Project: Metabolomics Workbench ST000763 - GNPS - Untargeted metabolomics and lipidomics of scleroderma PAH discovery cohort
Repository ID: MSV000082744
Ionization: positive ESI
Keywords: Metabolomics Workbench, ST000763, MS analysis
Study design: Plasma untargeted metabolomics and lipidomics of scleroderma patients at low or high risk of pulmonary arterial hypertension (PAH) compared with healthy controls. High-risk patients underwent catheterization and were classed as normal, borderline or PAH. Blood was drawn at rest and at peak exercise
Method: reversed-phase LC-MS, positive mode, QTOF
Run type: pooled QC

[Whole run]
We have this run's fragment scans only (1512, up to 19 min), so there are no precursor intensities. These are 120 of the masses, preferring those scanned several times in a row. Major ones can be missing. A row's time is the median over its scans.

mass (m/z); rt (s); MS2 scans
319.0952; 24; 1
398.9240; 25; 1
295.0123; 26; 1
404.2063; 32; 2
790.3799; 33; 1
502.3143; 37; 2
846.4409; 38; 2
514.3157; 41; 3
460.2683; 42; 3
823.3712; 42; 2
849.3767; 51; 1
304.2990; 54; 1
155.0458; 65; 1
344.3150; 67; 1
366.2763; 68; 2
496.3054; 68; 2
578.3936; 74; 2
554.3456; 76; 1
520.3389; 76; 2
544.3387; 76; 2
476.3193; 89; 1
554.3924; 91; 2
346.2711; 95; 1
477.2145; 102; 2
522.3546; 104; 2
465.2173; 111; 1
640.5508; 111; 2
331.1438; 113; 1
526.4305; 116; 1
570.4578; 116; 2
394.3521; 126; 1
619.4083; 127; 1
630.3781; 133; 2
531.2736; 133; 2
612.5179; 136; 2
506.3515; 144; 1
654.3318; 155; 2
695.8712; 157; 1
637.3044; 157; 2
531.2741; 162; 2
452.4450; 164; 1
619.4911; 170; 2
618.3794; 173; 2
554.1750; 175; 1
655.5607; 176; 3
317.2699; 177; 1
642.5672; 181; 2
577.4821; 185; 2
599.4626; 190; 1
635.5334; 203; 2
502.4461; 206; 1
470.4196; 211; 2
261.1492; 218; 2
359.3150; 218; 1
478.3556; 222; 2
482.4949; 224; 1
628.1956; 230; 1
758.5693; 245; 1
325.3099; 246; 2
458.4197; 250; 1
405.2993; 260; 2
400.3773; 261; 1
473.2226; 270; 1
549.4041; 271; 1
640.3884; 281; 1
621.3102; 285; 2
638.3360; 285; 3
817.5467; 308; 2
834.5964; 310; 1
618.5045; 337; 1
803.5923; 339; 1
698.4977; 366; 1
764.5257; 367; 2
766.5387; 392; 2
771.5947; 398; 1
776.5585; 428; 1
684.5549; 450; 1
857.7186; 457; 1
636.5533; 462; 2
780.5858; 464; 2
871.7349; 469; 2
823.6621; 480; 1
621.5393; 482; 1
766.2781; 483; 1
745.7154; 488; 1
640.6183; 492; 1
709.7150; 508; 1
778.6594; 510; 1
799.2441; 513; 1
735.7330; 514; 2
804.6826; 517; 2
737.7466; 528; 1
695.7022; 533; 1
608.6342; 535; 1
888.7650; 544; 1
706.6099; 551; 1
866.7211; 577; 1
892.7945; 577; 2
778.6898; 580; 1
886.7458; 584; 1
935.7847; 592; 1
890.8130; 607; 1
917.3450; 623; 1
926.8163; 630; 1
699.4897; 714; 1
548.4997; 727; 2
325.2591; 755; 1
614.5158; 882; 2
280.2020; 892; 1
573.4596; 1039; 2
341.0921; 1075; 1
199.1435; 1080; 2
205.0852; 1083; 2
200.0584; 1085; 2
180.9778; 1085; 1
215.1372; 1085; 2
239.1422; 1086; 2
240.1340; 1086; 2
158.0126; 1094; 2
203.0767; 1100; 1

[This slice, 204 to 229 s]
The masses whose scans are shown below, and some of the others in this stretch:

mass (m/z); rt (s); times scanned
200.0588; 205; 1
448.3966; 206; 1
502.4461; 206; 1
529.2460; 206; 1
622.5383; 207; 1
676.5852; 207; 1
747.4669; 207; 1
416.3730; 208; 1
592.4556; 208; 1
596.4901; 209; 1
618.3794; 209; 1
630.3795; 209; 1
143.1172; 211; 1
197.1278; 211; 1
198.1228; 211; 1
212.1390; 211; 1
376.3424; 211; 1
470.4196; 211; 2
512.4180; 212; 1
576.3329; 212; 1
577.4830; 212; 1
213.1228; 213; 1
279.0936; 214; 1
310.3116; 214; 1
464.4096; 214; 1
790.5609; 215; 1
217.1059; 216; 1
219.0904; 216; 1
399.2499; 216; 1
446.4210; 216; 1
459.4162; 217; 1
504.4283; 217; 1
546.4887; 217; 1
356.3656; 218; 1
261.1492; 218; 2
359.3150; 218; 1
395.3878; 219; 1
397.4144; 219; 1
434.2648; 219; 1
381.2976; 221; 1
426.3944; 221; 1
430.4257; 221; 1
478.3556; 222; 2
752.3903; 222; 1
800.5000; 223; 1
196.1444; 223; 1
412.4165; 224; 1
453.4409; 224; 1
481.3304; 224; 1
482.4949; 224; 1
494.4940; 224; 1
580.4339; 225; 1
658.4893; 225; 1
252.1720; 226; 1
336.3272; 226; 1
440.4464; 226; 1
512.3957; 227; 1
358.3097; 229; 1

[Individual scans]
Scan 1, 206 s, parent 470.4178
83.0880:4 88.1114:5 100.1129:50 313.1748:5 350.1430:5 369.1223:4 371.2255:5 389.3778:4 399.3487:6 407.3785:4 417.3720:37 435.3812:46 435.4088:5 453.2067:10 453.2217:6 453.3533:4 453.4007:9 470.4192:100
The ion is C28H56NO4+. Estimated probability 0.98.
Peak formulas, by exact mass:
  470.4192 C28H56NO4+ precursor
  435.3812 C28H51O3+ (loss of H2O + NH3)
  417.3720 C28H49O2+ (loss of 2 H2O + NH3)
  389.3778 C27H49O+

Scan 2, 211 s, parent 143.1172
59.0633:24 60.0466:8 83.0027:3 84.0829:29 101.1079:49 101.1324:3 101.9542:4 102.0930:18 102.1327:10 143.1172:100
Tentative composition C7H15N2O+. The call may need more than this one scan.

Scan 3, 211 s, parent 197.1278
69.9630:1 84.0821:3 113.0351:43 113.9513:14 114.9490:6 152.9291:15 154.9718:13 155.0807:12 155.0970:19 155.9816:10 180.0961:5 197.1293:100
Tentative composition C10H17N2O2+. A better scan would help confirm this.

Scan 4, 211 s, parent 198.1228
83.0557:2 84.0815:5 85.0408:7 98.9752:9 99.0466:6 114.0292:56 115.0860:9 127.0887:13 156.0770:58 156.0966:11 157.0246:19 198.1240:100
Tentative composition C9H16N3O2+. The call may need more than this one scan. Estimated probability 0.70.
Peak formulas, by exact mass:
  198.1240 C9H16N3O2+ precursor
  156.0770 C6H10N3O2+ (loss of C3H6)
  115.0860 C5H11N2O+ (loss of C4H5NO)
  114.0292 C3H4N3O2+ (loss of C6H12)
  84.0815 C5H10N+

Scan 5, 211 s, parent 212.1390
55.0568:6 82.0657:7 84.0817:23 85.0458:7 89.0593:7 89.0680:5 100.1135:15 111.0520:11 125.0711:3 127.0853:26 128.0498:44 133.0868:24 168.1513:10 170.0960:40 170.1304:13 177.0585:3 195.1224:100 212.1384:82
Low-mass fragments fit 89.0593 C4H9O2+, 84.0817 C5H10N+, 82.0657 C5H8N+. Often a marker: 84.0817 (lysine or pipecolate immonium); isomers are possible. Formula: undetermined. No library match.

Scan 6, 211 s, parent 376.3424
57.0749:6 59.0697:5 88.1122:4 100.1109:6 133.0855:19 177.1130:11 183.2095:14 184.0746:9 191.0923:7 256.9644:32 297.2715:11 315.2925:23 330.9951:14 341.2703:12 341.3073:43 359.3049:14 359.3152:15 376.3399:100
Tentative composition C21H46NO4+. A better scan would help confirm this.

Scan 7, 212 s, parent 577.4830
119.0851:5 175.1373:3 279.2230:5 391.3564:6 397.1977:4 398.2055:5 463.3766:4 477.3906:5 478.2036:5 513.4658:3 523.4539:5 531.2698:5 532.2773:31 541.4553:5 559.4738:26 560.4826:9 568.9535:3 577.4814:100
Tentative composition C36H65O5+. A better scan would help confirm this.

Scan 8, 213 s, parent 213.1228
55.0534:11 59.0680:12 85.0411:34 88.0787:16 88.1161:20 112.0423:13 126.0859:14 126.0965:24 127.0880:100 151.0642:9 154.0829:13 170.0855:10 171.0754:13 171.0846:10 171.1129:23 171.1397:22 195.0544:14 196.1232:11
Mass differences fit C2H2O to 171.1129, C3H6 to 171.0754. Low-mass fragments fit 55.0534 C4H7+. Formula: undetermined. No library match.

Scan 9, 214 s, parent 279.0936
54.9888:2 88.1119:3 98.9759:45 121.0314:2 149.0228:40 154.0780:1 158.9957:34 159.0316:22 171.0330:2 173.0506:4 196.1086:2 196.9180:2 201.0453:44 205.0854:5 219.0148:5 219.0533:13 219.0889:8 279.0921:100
The ion is C18H16OP+. Much of the strong signal is not assigned to this ion.

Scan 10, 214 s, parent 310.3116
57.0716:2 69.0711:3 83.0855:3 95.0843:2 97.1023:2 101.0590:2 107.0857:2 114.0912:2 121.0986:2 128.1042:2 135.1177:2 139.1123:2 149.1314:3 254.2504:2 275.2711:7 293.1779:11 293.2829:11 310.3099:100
The ion is C20H40NO+.

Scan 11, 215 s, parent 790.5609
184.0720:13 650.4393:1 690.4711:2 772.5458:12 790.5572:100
Tentative composition C42H81NO10P+. Estimated probability 0.90. Likely class: Glycerophospholipids.
Peak formulas, by exact mass:
  790.5572 C42H81NO10P+ precursor
  772.5458 C42H79NO9P+ (loss of H2O)
  690.4711 C36H69NO9P+
  650.4393 C33H65NO9P+
  184.0720 C5H15NO4P+

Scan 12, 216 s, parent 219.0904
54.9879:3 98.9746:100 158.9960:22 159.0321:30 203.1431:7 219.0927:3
Likely metal adduct ion. Estimated probability 0.71.

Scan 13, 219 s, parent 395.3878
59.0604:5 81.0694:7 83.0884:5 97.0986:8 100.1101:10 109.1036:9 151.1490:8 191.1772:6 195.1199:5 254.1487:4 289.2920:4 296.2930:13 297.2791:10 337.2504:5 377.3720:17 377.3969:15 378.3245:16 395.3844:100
Low-mass fragments fit 81.0694 C6H9+, 59.0604 C2H7N2+. Formula: undetermined. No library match.

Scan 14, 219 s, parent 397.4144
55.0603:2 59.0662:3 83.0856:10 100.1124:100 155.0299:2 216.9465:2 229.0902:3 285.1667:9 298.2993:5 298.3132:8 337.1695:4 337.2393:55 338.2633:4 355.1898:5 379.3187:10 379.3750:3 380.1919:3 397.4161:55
Low-mass fragments fit 100.1124 C6H14N+, 83.0856 C6H11+. Formula: undetermined. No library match.

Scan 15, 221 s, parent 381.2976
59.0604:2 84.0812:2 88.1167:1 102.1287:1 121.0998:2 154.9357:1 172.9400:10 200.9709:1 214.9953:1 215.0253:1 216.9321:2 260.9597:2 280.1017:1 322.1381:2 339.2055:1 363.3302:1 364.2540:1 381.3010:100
Low-mass fragments fit 84.0812 C5H10N+, 59.0604 C2H7N2+. Often a marker: 84.0812 (lysine or pipecolate immonium); isomers are possible. Formula: undetermined. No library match.

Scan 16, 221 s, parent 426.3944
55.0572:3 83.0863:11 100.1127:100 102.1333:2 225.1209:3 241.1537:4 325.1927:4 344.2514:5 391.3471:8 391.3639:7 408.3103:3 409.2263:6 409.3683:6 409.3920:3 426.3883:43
The ion is C26H52NO3+. A better scan would help confirm this. Estimated probability 0.94.
Peak formulas, by exact mass:
  426.3883 C26H52NO3+ precursor
  409.3683 C26H49O3+ (loss of NH3)
  100.1127 C6H14N+
  83.0863 C6H11+

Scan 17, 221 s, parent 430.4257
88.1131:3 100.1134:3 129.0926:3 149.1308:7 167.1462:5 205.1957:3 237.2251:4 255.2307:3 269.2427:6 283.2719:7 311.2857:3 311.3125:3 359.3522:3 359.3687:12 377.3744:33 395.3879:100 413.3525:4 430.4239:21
Ion C26H56NO3+, likely [M+NH4]+ of C26H52O3; structure open. Estimated probability 0.89. Likely class: Fatty Acyls. A better scan would help confirm this.
Peak formulas, by exact mass:
  430.4239 C26H56NO3+ precursor
  395.3879 C26H51O2+ (loss of H2O + NH3)
  359.3687 C26H47+
Candidates for C26H52O3 [M+NH4]+, with the chance of each:
  18-hydroxyhexacosanoic acid, CCCCCCCCC(O)CCCCCCCCCCCCCCCCC(=O)O: 0.05
  17-hydroxyhexacosanoic acid, CCCCCCCCCC(O)CCCCCCCCCCCCCCCC(=O)O: 0.04
  16-hydroxyhexacosanoic acid, CCCCCCCCCCC(O)CCCCCCCCCCCCCCC(=O)O: 0.04
  20-hydroxyhexacosanoic acid, CCCCCCC(O)CCCCCCCCCCCCCCCCCCC(=O)O: 0.04
  9-hydroxyhexacosanoic acid, CCCCCCCCCCCCCCCCCC(O)CCCCCCCC(=O)O: 0.04
  other: 0.79

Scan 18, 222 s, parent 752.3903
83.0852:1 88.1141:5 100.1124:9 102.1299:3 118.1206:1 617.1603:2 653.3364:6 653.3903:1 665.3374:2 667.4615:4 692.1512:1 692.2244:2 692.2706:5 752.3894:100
Low-mass fragments fit 100.1124 C6H14N+, 83.0852 C6H11+. Formula: undetermined. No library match.

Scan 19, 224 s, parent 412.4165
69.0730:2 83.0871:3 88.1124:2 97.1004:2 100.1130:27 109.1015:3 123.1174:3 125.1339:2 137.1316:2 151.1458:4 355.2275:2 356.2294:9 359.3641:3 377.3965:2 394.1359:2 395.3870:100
Tentative composition C26H54NO2+. A better scan would help confirm this. Estimated probability 0.87.
Peak formulas, by exact mass:
  395.3870 C26H51O2+ (loss of NH3)

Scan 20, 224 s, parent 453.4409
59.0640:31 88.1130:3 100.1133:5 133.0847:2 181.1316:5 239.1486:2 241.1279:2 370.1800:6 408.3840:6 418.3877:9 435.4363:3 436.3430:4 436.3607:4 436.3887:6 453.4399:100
Tentative composition C28H57N2O2+. This ion alone may not settle the call.

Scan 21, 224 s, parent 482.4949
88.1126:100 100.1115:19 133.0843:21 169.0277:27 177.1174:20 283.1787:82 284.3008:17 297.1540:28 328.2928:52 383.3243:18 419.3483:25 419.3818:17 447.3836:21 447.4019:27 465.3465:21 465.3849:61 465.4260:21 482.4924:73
Low-mass fragments fit 100.1115 C6H14N+, 88.1126 C5H14N+. Formula: undetermined. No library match.

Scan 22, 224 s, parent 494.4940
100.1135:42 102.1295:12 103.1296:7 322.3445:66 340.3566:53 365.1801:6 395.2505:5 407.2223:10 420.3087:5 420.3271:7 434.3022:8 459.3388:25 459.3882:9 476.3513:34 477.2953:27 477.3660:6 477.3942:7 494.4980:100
Tentative composition C32H64NO2+. A better scan would help confirm this.

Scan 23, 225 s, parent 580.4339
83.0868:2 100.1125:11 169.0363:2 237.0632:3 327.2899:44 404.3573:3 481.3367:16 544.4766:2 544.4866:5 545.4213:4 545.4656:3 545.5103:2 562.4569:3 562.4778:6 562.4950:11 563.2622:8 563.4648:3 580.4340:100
Likely the lipid PE O-25:0 (C30H62NO7P, [M+H]+). Estimated probability 0.79.
Peak formulas, by exact mass:
  580.4340 C30H63NO7P+ precursor
  327.2899 C20H39O3+
  100.1125 C6H14N+

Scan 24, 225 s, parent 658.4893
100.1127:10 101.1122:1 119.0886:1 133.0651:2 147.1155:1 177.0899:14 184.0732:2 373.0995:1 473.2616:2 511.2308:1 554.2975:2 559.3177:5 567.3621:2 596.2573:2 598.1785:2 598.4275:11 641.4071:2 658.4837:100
Low-mass fragments fit 100.1127 C6H14N+. Candidate ion formulas, none certain: C36H68NO9+, score 0.14. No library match.

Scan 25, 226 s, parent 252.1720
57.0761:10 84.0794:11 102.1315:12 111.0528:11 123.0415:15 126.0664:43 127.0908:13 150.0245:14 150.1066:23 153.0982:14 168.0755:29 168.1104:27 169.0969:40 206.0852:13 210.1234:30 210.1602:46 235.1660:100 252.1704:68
Formula: undetermined. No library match.

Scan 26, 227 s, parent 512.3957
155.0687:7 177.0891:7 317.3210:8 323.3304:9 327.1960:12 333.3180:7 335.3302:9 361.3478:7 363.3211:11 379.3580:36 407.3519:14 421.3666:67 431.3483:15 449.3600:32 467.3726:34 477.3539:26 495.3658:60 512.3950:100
Ion C29H54NO6+, likely [M+NH4]+ of C29H50O6; structure open. Estimated probability 0.87.
Peak formulas, by exact mass:
  512.3950 C29H54NO6+ precursor
  495.3658 C29H51O6+ (loss of NH3)
  477.3539 C29H49O5+ (loss of H2O + NH3)
  467.3726 C28H51O5+ (loss of CH3NO)
  449.3600 C28H49O4+ (loss of CH5NO2)
  431.3483 C28H47O3+
  421.3666 C27H49O3+ (loss of C2H5NO3)
  407.3519 C26H47O3+
  379.3580 C25H47O2+
  361.3478 C25H45O+
  335.3302 C23H43O+
  323.3304 C22H43O+
  317.3210 C23H41+

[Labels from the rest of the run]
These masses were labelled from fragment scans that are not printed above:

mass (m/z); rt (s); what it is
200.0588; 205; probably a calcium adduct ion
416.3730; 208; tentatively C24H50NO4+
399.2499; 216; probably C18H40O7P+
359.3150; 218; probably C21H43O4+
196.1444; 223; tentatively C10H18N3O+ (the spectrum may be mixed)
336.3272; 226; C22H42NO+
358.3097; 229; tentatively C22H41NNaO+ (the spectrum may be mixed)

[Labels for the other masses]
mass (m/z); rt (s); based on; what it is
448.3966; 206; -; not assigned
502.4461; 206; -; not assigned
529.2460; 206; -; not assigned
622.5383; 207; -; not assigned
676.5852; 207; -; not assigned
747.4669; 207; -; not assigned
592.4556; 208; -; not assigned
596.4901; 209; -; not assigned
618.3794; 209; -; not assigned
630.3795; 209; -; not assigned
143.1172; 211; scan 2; tentatively C7H15N2O+
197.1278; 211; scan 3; tentatively C10H17N2O2+
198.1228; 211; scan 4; tentatively C9H16N3O2+
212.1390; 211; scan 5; not assigned
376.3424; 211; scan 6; tentatively C21H46NO4+
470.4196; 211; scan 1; C28H56NO4+
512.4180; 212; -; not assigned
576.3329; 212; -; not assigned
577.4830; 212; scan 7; tentatively C36H65O5+
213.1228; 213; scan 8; not assigned
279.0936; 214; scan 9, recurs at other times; probably C18H16OP+ (the spectrum may be mixed) (perhaps background, or a peak's tail)
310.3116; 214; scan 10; probably C20H40NO+
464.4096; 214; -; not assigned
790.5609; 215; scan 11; tentatively C42H81NO10P+
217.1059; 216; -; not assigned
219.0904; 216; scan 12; probably a metal adduct ion
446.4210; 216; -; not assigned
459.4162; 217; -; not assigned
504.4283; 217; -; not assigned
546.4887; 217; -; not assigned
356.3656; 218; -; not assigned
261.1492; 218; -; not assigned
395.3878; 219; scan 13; not assigned
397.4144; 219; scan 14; not assigned
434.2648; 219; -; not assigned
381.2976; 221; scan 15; not assigned
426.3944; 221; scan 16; probably C26H52NO3+
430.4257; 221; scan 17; probably C26H52O3 [M+NH4]+
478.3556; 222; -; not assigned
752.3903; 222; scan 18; not assigned
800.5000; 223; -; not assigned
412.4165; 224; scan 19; tentatively C26H54NO2+
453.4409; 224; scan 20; tentatively C28H57N2O2+
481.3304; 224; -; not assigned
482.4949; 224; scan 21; not assigned
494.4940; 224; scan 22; tentatively C32H64NO2+
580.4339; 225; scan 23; likely PE O-25:0, C30H62NO7P [M+H]+
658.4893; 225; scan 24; not assigned
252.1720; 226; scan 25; not assigned
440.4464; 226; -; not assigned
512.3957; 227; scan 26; probably C29H50O6 [M+NH4]+